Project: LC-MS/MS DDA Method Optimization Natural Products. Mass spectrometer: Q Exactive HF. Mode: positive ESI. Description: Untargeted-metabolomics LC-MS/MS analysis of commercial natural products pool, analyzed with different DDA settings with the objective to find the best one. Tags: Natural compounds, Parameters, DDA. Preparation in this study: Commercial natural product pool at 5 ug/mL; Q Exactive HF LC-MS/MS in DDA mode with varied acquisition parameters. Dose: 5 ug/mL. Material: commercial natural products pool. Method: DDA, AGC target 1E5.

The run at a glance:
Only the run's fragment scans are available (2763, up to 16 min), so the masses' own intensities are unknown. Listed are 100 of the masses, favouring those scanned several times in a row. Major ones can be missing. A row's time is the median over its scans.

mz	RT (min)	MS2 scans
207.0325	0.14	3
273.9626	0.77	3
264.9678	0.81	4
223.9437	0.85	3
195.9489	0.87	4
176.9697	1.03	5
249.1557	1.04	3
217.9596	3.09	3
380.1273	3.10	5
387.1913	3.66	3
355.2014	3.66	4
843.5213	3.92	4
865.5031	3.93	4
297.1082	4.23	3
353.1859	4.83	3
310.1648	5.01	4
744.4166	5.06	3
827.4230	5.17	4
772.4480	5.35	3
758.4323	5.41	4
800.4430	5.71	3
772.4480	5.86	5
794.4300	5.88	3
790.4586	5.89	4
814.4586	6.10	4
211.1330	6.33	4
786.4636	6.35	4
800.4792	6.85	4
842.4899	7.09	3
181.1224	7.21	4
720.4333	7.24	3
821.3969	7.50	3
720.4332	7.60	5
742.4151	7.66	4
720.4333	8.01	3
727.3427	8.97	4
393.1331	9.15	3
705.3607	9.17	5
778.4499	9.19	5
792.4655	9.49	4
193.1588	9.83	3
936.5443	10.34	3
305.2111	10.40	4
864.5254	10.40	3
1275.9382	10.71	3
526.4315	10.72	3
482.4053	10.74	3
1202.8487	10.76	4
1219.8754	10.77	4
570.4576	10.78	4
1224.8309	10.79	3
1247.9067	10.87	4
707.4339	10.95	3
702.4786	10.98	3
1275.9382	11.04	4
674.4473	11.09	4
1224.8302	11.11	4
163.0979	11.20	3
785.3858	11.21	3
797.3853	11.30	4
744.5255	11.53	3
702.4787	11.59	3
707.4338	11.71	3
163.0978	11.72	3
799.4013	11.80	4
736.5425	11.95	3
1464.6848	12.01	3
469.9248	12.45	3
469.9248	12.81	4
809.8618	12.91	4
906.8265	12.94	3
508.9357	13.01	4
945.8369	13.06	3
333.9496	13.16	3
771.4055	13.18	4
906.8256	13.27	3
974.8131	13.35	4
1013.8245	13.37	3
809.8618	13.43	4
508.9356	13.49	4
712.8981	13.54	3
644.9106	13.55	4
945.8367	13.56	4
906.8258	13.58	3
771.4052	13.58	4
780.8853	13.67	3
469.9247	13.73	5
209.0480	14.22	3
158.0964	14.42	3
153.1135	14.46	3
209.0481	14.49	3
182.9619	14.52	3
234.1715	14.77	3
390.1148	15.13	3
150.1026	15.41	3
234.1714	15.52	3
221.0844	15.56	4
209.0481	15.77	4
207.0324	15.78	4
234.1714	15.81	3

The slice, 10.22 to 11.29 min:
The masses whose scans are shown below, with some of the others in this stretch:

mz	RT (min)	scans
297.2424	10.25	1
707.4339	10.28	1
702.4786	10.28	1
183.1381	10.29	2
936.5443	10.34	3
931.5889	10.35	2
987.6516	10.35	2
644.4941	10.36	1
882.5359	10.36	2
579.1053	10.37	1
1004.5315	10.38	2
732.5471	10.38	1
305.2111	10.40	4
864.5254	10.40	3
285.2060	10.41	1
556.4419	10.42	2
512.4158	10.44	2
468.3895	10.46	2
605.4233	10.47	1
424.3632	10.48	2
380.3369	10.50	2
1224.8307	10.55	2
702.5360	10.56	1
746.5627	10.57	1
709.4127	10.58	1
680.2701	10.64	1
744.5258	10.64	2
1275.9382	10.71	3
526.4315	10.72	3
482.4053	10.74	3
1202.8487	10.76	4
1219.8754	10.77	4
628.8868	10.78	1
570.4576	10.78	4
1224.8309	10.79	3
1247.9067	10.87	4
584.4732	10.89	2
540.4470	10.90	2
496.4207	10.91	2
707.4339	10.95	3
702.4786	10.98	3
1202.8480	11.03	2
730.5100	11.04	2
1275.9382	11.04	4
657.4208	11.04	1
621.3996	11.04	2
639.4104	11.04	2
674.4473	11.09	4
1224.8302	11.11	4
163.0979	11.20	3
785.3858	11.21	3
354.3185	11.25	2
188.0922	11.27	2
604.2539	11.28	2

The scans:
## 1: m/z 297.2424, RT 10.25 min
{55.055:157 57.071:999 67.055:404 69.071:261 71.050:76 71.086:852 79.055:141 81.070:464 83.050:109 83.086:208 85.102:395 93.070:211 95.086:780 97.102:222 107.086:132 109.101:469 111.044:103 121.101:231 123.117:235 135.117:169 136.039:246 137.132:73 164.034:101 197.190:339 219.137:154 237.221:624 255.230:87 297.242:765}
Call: The ion is C18H33O3+.
Peak formulas, by exact mass: m/z 55.055 C4H7+; m/z 57.071 C4H9+; m/z 67.055 C5H7+; m/z 69.071 C5H9+; m/z 71.050 C4H7O+; m/z 71.086 C5H11+; m/z 79.055 C6H7+; m/z 81.070 C6H9+; m/z 83.050 C5H7O+; m/z 83.086 C6H11+; m/z 85.102 C6H13+; m/z 93.070 C7H9+; m/z 95.086 C7H11+; m/z 97.102 C7H13+; m/z 107.086 C8H11+; m/z 109.101 C8H13+; m/z 111.044 C6H7O2+; m/z 121.101 C9H13+; m/z 123.117 C9H15+; m/z 135.117 C10H15+; m/z 137.132 C10H17+; m/z 197.190 C13H25O+; m/z 237.221 C16H29O+; m/z 297.242 C18H33O3+ (precursor)

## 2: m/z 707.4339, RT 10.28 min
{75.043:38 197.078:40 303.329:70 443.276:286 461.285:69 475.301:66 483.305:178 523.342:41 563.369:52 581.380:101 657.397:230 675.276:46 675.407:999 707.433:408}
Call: Likely formula C37H64O11 ([M+Na]+, ion C37H64NaO11+). Likely class: Fatty Acyls.
Peak formulas, by exact mass: m/z 675.407 C36H60NaO10+; m/z 707.433 C37H64NaO11+ (precursor)

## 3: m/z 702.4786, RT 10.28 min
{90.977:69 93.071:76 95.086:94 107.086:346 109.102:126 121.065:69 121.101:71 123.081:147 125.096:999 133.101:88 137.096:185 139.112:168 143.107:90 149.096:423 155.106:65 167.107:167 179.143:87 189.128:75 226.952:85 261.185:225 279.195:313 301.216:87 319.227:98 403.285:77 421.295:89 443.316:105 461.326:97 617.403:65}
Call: Appears at about the same time as scan 2, and together they fit one molecule, C37H64O11, as [M+Na]+ there and [M+NH4]+ here. So this ion is probably C37H68NO11+.
Structure candidates for C37H64O11 [M+NH4]+, most likely first: CCC1(C2OC(C3OC(O)(CO)C(C)CC3C)CC2C)CCC(C2(C)CCC3(CC(O)C(C)C(C(C)C(OC)C(C)C(=O)OC)O3)O2)O1: 12%; CCC1(C2OC(C3OC(CO)(OC)C(C)CC3C)CC2C)CCC(C2(C)CCC3(CC(O)C(C)C(C(C)C(OC)C(C)C(=O)O)O3)O2)O1: 4%; CCC1(C2CCC(CC)(C3OC(C4OC(O)(CO)C(C)CC4C)CC3C)O2)CCC2(CC(O)C(C)C(C(C)C(OC)C(C)C(=O)O)O2)O1: 3%; none of these: 81%
Peak formulas, by exact mass: m/z 93.071 C7H9+; m/z 95.086 C7H11+; m/z 107.086 C8H11+; m/z 109.102 C8H13+; m/z 121.065 C8H9O+; m/z 121.101 C9H13+; m/z 123.081 C8H11O+; m/z 125.096 C8H13O+; m/z 133.101 C10H13+; m/z 137.096 C9H13O+; m/z 139.112 C9H15O+; m/z 143.107 C8H15O2+; m/z 149.096 C10H13O+; m/z 155.106 C9H15O2+; m/z 167.107 C10H15O2+; m/z 179.143 C12H19O+; m/z 189.128 C13H17O+; m/z 261.185 C17H25O2+; m/z 279.195 C17H27O3+; m/z 301.216 C20H29O2+; m/z 319.227 C20H31O3+; m/z 421.295 C25H41O5+

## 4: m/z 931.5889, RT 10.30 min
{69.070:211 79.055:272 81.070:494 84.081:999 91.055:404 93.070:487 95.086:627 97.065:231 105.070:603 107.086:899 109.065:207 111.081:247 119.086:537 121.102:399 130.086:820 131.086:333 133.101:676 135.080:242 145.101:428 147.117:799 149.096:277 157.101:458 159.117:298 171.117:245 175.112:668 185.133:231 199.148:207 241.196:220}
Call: [M+NH4]+ of C51H79NO13, probably Rapamycin, COC1CC2CCC(C)C(O)(O2)C(=O)C(=O)N2CCCCC2C(=O)OC(C(C)CC2CCC(O)C(OC)C2)CC(=O)C(C)C=C(C)C(O)C(OC)C(=O)C(C)CC(C)C=CC=CC=C1C. Likely class: Peptidomimetics.
Structure candidates for C51H79NO13 [M+NH4]+, most likely first: Rapamycin, COC1CC2CCC(C)C(O)(O2)C(=O)C(=O)N2CCCCC2C(=O)OC(C(C)CC2CCC(O)C(OC)C2)CC(=O)C(C)C=C(C)C(O)C(OC)C(=O)C(C)CC(C)C=CC=CC=C1C: 78%; Seco Rapamycin, COC(CC1CCC(C)C(O)(C(=O)C(=O)N2CCCCC2C(=O)O)O1)C(C)=CC=CC=CC(C)CC(C)C(=O)C(OC)C(O)C(C)=CC(C)C(=O)C=CC(C)CC1CCC(O)C(OC)C1: 4%; none of these: 18%
Peak formulas, by exact mass: m/z 69.070 C5H9+; m/z 79.055 C6H7+; m/z 81.070 C6H9+; m/z 84.081 C5H10N+ tetrahydropyridinium (piperidine type); m/z 91.055 C7H7+; m/z 93.070 C7H9+; m/z 95.086 C7H11+; m/z 97.065 C6H9O+; m/z 105.070 C8H9+; m/z 107.086 C8H11+; m/z 109.065 C7H9O+; m/z 111.081 C7H11O+; m/z 119.086 C9H11+; m/z 121.102 C9H13+; m/z 130.086 C6H12NO2+; m/z 131.086 C10H11+; m/z 133.101 C10H13+; m/z 135.080 C9H11O+; m/z 145.101 C11H13+; m/z 147.117 C11H15+; m/z 149.096 C10H13O+; m/z 157.101 C12H13+; m/z 159.117 C12H15+; m/z 171.117 C13H15+; m/z 175.112 C12H15O+; m/z 185.133 C14H17+; m/z 199.148 C15H19+; m/z 241.196 C18H25+

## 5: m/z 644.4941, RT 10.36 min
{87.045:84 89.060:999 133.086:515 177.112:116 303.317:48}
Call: Likely formula C32H66O11 ([M+NH4]+, ion C32H70NO11+). Likely class: Organooxygen compounds.
Structure candidates for C32H66O11 [M+NH4]+, most likely first: CCCCCCCCCCCCOCCOCCOCCOCCOCCOCCOCCOCCOCCOCCO: 37%; CC(C)CC(C)CC(CC(C)C)OCCOCCOCCOCCOCCOCCOCCOCCOCCOCCO: 6%; CCCCCCCCCCC(C)OCCOCCOCCOCCOCCOCCOCCOCCOCCOCCO (in silico): 4%; none of these: 53%
Peak formulas, by exact mass: m/z 87.045 C4H7O2+; m/z 89.060 C4H9O2+; m/z 133.086 C6H13O3+; m/z 177.112 C8H17O4+

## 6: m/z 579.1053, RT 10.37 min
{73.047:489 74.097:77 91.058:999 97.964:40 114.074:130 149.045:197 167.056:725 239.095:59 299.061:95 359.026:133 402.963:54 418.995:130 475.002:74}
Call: Reads as siloxane background ion.

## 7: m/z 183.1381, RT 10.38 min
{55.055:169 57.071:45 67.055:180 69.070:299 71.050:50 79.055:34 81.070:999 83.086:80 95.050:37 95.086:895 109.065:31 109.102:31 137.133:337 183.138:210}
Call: The ion is C11H19O2+.
Peak formulas, by exact mass: m/z 55.055 C4H7+; m/z 57.071 C4H9+; m/z 67.055 C5H7+; m/z 69.070 C5H9+; m/z 71.050 C4H7O+; m/z 81.070 C6H9+; m/z 83.086 C6H11+; m/z 95.086 C7H11+; m/z 137.133 C10H17+; m/z 183.138 C11H19O2+ (precursor)

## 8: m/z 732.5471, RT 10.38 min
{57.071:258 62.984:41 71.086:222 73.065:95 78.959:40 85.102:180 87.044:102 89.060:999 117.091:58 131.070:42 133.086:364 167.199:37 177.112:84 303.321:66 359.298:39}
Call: [M+NH4]+ of C36H74O13; a weak lead is CCCCCCCCCCCCOCCOCCOCCOCCOCCOCCOCCOCCOCCOCCOCCOCCO or something close to it.
Peak formulas, by exact mass: m/z 57.071 C4H9+; m/z 71.086 C5H11+; m/z 73.065 C4H9O+; m/z 85.102 C6H13+; m/z 87.044 C4H7O2+; m/z 89.060 C4H9O2+; m/z 117.091 C6H13O2+; m/z 131.070 C6H11O3+; m/z 133.086 C6H13O3+; m/z 177.112 C8H17O4+

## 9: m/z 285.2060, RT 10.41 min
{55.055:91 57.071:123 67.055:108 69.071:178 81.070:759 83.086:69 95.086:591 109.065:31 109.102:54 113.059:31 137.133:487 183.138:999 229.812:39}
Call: Likely formula C16H28O4 ([M+H]+, ion C16H29O4+).
Peak formulas, by exact mass: m/z 55.055 C4H7+; m/z 57.071 C4H9+; m/z 67.055 C5H7+; m/z 69.071 C5H9+; m/z 81.070 C6H9+; m/z 83.086 C6H11+; m/z 95.086 C7H11+; m/z 109.102 C8H13+; m/z 137.133 C10H17+; m/z 183.138 C11H19O2+

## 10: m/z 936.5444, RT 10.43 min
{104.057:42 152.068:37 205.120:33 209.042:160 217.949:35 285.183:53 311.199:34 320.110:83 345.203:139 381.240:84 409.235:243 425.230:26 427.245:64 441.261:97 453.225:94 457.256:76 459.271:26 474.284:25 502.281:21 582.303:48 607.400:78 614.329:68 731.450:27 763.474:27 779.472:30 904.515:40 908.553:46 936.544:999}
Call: Elutes with scan 4, and together they fit one molecule, C51H79NO13, as [M+NH4]+ there and [M+Na]+ here. The ion is then C51H79NNaO13+.
Peak formulas, by exact mass: m/z 152.068 C6H11NNaO2+; m/z 205.120 C11H18NaO2+; m/z 209.042 C8H10NaO5+; m/z 285.183 C17H26NaO2+; m/z 311.199 C19H28NaO2+; m/z 320.110 C14H19NNaO6+; m/z 345.203 C19H30NaO4+; m/z 381.240 C23H34NaO3+; m/z 409.235 C24H34NaO4+; m/z 425.230 C24H34NaO5+; m/z 427.245 C24H36NaO5+; m/z 441.261 C25H38NaO5+; m/z 453.225 C25H34NaO6+; m/z 457.256 C25H38NaO6+; m/z 459.271 C25H40NaO6+; m/z 474.284 C25H41NNaO6+; m/z 502.281 C28H40NO7+; m/z 607.400 C38H55O6+; m/z 614.329 C32H49NNaO9+; m/z 731.450 C43H64NaO8+; m/z 763.474 C44H68NaO9+; m/z 908.553 C50H79NNaO12+; m/z 936.544 C51H79NNaO13+ (precursor)

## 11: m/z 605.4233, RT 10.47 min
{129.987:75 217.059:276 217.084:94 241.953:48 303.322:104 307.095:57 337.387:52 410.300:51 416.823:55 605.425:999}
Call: The ion is C30H62NaO10+. This ion alone may not settle the call.

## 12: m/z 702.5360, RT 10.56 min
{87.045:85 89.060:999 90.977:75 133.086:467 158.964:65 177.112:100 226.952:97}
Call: [M+NH4]+ of C35H72O12; a weak lead is CCCCCCCCCCCCCOCCOCCOCCOCCOCCOCCOCCOCCOCCOCCOCCO or something close to it. Likely class: Organooxygen compounds.
Peak formulas, by exact mass: m/z 87.045 C4H7O2+; m/z 89.060 C4H9O2+; m/z 133.086 C6H13O3+; m/z 177.112 C8H17O4+

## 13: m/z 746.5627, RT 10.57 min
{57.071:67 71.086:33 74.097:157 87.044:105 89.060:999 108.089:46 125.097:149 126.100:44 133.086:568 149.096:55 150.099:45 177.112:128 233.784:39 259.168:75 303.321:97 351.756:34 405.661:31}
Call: Likely formula C37H76O13 ([M+NH4]+, ion C37H80NO13+). Likely class: Organooxygen compounds.
Structure candidates for C37H76O13 [M+NH4]+, most likely first: CCCCCCCCCCCCCOCCOCCOCCOCCOCCOCCOCCOCCOCCOCCOCCOCCO: 46%; CC(C)CCCCCCCCCCOCCOCCOCCOCCOCCOCCOCCOCCOCCOCCOCCOCCO: 4%; none of these: 50%
Peak formulas, by exact mass: m/z 57.071 C4H9+; m/z 87.044 C4H7O2+; m/z 89.060 C4H9O2+; m/z 125.097 C8H13O+; m/z 133.086 C6H13O3+; m/z 149.096 C10H13O+; m/z 177.112 C8H17O4+

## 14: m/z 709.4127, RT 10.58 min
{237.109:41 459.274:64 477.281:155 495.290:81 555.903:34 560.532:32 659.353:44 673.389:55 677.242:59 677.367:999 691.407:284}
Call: Best ion formula, uncertain: C36H62NaO12+. A better scan would help confirm this.

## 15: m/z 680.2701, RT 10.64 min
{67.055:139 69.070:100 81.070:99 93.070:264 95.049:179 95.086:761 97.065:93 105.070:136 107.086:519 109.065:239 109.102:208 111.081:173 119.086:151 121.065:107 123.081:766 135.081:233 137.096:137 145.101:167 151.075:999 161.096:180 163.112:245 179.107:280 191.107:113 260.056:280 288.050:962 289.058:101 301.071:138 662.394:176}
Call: Likely formula C36H41NO12 ([M+H]+, ion C36H42NO12+). Likely class: Naphthofurans.
Peak formulas, by exact mass: m/z 67.055 C5H7+; m/z 69.070 C5H9+; m/z 81.070 C6H9+; m/z 93.070 C7H9+; m/z 95.049 C6H7O+; m/z 95.086 C7H11+; m/z 97.065 C6H9O+; m/z 105.070 C8H9+; m/z 107.086 C8H11+; m/z 109.065 C7H9O+; m/z 109.102 C8H13+; m/z 111.081 C7H11O+; m/z 119.086 C9H11+; m/z 121.065 C8H9O+; m/z 123.081 C8H11O+; m/z 135.081 C9H11O+; m/z 137.096 C9H13O+; m/z 145.101 C11H13+; m/z 151.075 C9H11O2+; m/z 161.096 C11H13O+; m/z 163.112 C11H15O+; m/z 179.107 C11H15O2+; m/z 191.107 C12H15O2+; m/z 260.056 C13H10NO5+; m/z 288.050 C14H10NO6+; m/z 289.058 C14H11NO6+•; m/z 301.071 C16H13O6+

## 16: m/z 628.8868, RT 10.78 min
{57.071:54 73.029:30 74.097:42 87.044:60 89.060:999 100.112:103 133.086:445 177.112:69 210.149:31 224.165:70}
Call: By mass alone: 133.086 C6H13O3+, 100.112 C6H14N+, 89.060 C4H9O2+, 87.044 C4H7O2+. Possible markers: 133.086 (polyethylene glycol unit), 89.060 (polyethylene glycol unit). No formula scored well. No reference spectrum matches.

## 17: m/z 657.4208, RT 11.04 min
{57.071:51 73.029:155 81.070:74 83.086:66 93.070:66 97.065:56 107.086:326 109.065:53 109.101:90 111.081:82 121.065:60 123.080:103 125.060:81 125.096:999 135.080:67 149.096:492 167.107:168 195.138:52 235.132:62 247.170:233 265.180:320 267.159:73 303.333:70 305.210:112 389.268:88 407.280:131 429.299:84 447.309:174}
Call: [M+H]+ of C35H60O11; a weak lead is Monensin B, COC(C(C)C(=O)O)C(C)C1OC2(CCC(C)(C3CCC(C)(C4OC(C5OC(O)(CO)C(C)CC5C)CC4C)O3)O2)CC(O)C1C or something close to it. Likely class: Fatty Acyls.
Structure candidates for C35H60O11 [M+H]+, most likely first: Monensin B, COC(C(C)C(=O)O)C(C)C1OC2(CCC(C)(C3CCC(C)(C4OC(C5OC(O)(CO)C(C)CC5C)CC4C)O3)O2)CC(O)C1C: 28%; CCC1(C2OC(C3OC(O)(CO)C(C)CC3C)CC2C)CCC(C2(C)CCC3(CC(O)C(C)C(C(C)C(O)C(C)C(=O)O)O3)O2)O1: 3%; none of these: 69%
Peak formulas, by exact mass: m/z 57.071 C4H9+; m/z 73.029 C3H5O2+; m/z 81.070 C6H9+; m/z 83.086 C6H11+; m/z 93.070 C7H9+; m/z 97.065 C6H9O+; m/z 107.086 C8H11+; m/z 109.065 C7H9O+; m/z 109.101 C8H13+; m/z 111.081 C7H11O+; m/z 121.065 C8H9O+; m/z 123.080 C8H11O+; m/z 125.060 C7H9O2+; m/z 125.096 C8H13O+; m/z 135.080 C9H11O+; m/z 149.096 C10H13O+; m/z 167.107 C10H15O2+; m/z 195.138 C12H19O2+; m/z 235.132 C14H19O3+; m/z 247.170 C16H23O2+; m/z 265.180 C16H25O3+; m/z 267.159 C15H23O4+; m/z 407.280 C24H39O5+

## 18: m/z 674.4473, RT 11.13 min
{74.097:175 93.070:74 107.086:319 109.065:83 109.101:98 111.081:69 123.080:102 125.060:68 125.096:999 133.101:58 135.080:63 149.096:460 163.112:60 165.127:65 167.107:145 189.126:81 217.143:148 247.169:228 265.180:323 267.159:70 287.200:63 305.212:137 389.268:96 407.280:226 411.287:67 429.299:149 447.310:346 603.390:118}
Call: Appears at about the same time as scan 17, and together they fit one molecule, C35H60O11, as [M+H]+ there and [M+NH4]+ here. [M+NH4]+ of C35H60O11; a weak lead is Monensin B, COC(C(C)C(=O)O)C(C)C1OC2(CCC(C)(C3CCC(C)(C4OC(C5OC(O)(CO)C(C)CC5C)CC4C)O3)O2)CC(O)C1C or something close to it.
Structure candidates for C35H60O11 [M+NH4]+, most likely first: Monensin B, COC(C(C)C(=O)O)C(C)C1OC2(CCC(C)(C3CCC(C)(C4OC(C5OC(O)(CO)C(C)CC5C)CC4C)O3)O2)CC(O)C1C: 42%; CCC1(C2OC(C3OC(O)(CO)C(C)CC3C)CC2C)CCC(C2(C)CCC3(CC(O)C(C)C(C(C)C(O)C(C)C(=O)O)O3)O2)O1: 5%; none of these: 53%
Peak formulas, by exact mass: m/z 93.070 C7H9+; m/z 107.086 C8H11+; m/z 109.065 C7H9O+; m/z 109.101 C8H13+; m/z 111.081 C7H11O+; m/z 123.080 C8H11O+; m/z 125.060 C7H9O2+; m/z 125.096 C8H13O+; m/z 133.101 C10H13+; m/z 135.080 C9H11O+; m/z 149.096 C10H13O+; m/z 163.112 C11H15O+; m/z 165.127 C11H17O+; m/z 167.107 C10H15O2+; m/z 217.143 C11H21O4+; m/z 247.169 C16H23O2+; m/z 265.180 C16H25O3+; m/z 267.159 C15H23O4+; m/z 305.212 C19H29O3+; m/z 407.280 C24H39O5+; m/z 603.390 C35H55O8+

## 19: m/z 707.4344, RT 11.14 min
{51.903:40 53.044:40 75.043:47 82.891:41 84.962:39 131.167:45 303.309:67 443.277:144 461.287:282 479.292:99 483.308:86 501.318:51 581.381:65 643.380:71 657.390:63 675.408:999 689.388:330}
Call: Likely formula C37H64O11 ([M+Na]+, ion C37H64NaO11+). Likely class: Fatty Acyls.
Structure candidates for C37H64O11 [M+Na]+, most likely first: CCC1(C2OC(C3OC(O)(CO)C(C)CC3C)CC2C)CCC(C2(C)CCC3(CC(O)C(C)C(C(C)C(OC)C(C)C(=O)OC)O3)O2)O1: 17%; CCC1(C2OC(C3OC(CO)(OC)C(C)CC3C)CC2C)CCC(C2(C)CCC3(CC(O)C(C)C(C(C)C(OC)C(C)C(=O)O)O3)O2)O1: 16%; Kijimicin, CCC(O)C1(C)CC(C)C(O)(C2CC(C)C(C3(C)CCC(C4CCC5(O4)OC(C(C)C(OC)C(C)C(=O)O)C(C)C(OC)C5C)O3)O2)O1: 4%; CCC1(C2OC(C3OC(O)(CO)C(C)CC3C)CC2C)CCC(C2(C)CCC3(CC(OC)C(C)C(C(C)C(OC)C(C)C(=O)O)O3)O2)O1: 4%; CCC1(C2OC(C3OC(O)(CO)C(C)CC3C)CC2C)CCC(C2(C)CCC3(CC(O)C(C)C(C(C)C(CCCC(=O)O)OC)O3)O2)O1: 3%; none of these: 56%
Peak formulas, by exact mass: m/z 75.043 C3H7O2+; m/z 443.277 C25H40NaO5+; m/z 461.287 C25H42NaO6+; m/z 483.308 C28H44NaO5+; m/z 501.318 C28H46NaO6+; m/z 675.408 C36H60NaO10+

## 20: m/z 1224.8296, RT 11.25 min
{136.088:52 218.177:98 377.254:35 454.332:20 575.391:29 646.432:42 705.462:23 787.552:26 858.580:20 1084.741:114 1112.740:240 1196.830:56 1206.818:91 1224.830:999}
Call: Likely formula C62H111N11O12 ([M+Na]+, ion C62H111N11NaO12+).

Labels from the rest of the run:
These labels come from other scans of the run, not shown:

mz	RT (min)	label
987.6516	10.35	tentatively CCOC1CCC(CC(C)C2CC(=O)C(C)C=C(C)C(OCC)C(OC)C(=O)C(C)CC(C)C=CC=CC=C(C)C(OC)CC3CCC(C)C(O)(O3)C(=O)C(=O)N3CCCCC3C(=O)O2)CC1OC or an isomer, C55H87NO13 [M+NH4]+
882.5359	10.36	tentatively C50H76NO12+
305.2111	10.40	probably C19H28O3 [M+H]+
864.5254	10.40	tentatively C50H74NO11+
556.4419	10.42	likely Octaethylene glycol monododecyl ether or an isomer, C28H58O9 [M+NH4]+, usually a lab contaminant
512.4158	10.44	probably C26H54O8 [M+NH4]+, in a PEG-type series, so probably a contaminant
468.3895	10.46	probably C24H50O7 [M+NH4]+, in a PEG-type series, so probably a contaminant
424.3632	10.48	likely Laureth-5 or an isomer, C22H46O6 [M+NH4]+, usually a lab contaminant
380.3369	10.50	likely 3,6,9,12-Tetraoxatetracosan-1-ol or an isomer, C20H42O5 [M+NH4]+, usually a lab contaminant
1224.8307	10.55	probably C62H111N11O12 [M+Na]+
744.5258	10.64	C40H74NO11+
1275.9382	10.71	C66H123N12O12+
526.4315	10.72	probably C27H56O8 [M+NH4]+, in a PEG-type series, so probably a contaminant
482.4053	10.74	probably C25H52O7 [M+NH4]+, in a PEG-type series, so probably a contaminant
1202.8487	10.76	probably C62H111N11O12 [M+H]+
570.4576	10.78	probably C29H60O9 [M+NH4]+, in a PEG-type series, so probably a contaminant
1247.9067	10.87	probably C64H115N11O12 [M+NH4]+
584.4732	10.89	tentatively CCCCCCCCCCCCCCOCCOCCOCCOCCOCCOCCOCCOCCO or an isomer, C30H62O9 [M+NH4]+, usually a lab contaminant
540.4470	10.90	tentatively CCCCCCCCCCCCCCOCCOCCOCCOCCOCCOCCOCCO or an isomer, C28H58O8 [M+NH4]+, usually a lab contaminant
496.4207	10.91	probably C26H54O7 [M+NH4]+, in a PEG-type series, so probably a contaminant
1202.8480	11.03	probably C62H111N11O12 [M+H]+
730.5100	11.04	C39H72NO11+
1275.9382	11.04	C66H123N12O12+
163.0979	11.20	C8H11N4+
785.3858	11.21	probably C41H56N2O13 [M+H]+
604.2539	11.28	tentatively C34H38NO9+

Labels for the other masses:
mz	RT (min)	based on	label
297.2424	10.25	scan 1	C18H33O3+
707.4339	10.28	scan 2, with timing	probably [M+Na]+ of the molecule that gives 702.4786 (C37H64O11)
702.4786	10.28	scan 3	probably C37H64O11 [M+NH4]+
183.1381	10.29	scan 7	C11H19O2+
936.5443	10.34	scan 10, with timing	probably [M+Na]+ of the molecule that gives 931.5889 (likely Rapamycin)
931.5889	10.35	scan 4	likely Rapamycin, C51H79NO13 [M+NH4]+
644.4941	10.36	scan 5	probably C32H66O11 [M+NH4]+, in a PEG-type series, so probably a contaminant
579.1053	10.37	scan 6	probably a siloxane background ion
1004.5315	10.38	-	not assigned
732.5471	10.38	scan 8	tentatively CCCCCCCCCCCCOCCOCCOCCOCCOCCOCCOCCOCCOCCOCCOCCOCCO or an isomer, C36H74O13 [M+NH4]+, usually a lab contaminant
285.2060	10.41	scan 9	probably C16H28O4 [M+H]+
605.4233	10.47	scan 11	probably C30H62NaO10+
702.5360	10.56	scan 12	tentatively CCCCCCCCCCCCCOCCOCCOCCOCCOCCOCCOCCOCCOCCOCCOCCO or an isomer, C35H72O12 [M+NH4]+, usually a lab contaminant
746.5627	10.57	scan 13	probably C37H76O13 [M+NH4]+
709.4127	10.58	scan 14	tentatively C36H62NaO12+
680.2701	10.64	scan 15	probably C36H41NO12 [M+H]+
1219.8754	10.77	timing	probably [M+NH4]+ of the molecule that gives 1202.8487 (C62H111N11O12)
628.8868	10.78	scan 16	not assigned
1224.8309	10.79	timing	probably [M+Na]+ of the molecule that gives 1202.8487 (C62H111N11O12)
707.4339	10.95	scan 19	probably C37H64O11 [M+Na]+
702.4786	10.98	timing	probably [M+NH4]+ of the molecule that gives 707.4339 (C37H64O11)
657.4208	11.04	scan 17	tentatively Monensin B or an isomer, C35H60O11 [M+H]+
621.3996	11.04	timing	probably [M+H-2H2O]+ of the molecule that gives 657.4208 (tentatively Monensin B or an isomer)
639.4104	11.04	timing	probably [M+H-H2O]+ of the molecule that gives 657.4208 (tentatively Monensin B or an isomer)
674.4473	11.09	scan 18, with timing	probably [M+NH4]+ of the molecule that gives 657.4208 (tentatively Monensin B or an isomer)
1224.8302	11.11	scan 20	probably C62H111N11O12 [M+Na]+
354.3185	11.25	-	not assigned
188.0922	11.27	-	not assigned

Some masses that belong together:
- At 10.28 min, 2 masses probably come from one molecule, C37H64O11: 702.4786 [M+NH4]+ and 707.4339 [M+Na]+.
- At 10.35 min, 2 masses probably come from one molecule, likely Rapamycin (C51H79NO13): 931.5889 [M+NH4]+ and 936.5443 [M+Na]+.
- At 10.76 min, 3 masses probably come from one molecule, C62H111N11O12: 1202.8487 [M+H]+, 1224.8309 [M+Na]+ and 1219.8754 [M+NH4]+.
- At 10.95 min, 2 masses probably come from one molecule, C37H64O11: 707.4339 [M+Na]+ and 702.4786 [M+NH4]+.
- At 11.04 min, 4 masses probably come from one molecule, tentatively Monensin B or an isomer (C35H60O11): 657.4208 [M+H]+, 674.4473 [M+NH4]+, 639.4104 [M+H-H2O]+ and 621.3996 [M+H-2H2O]+.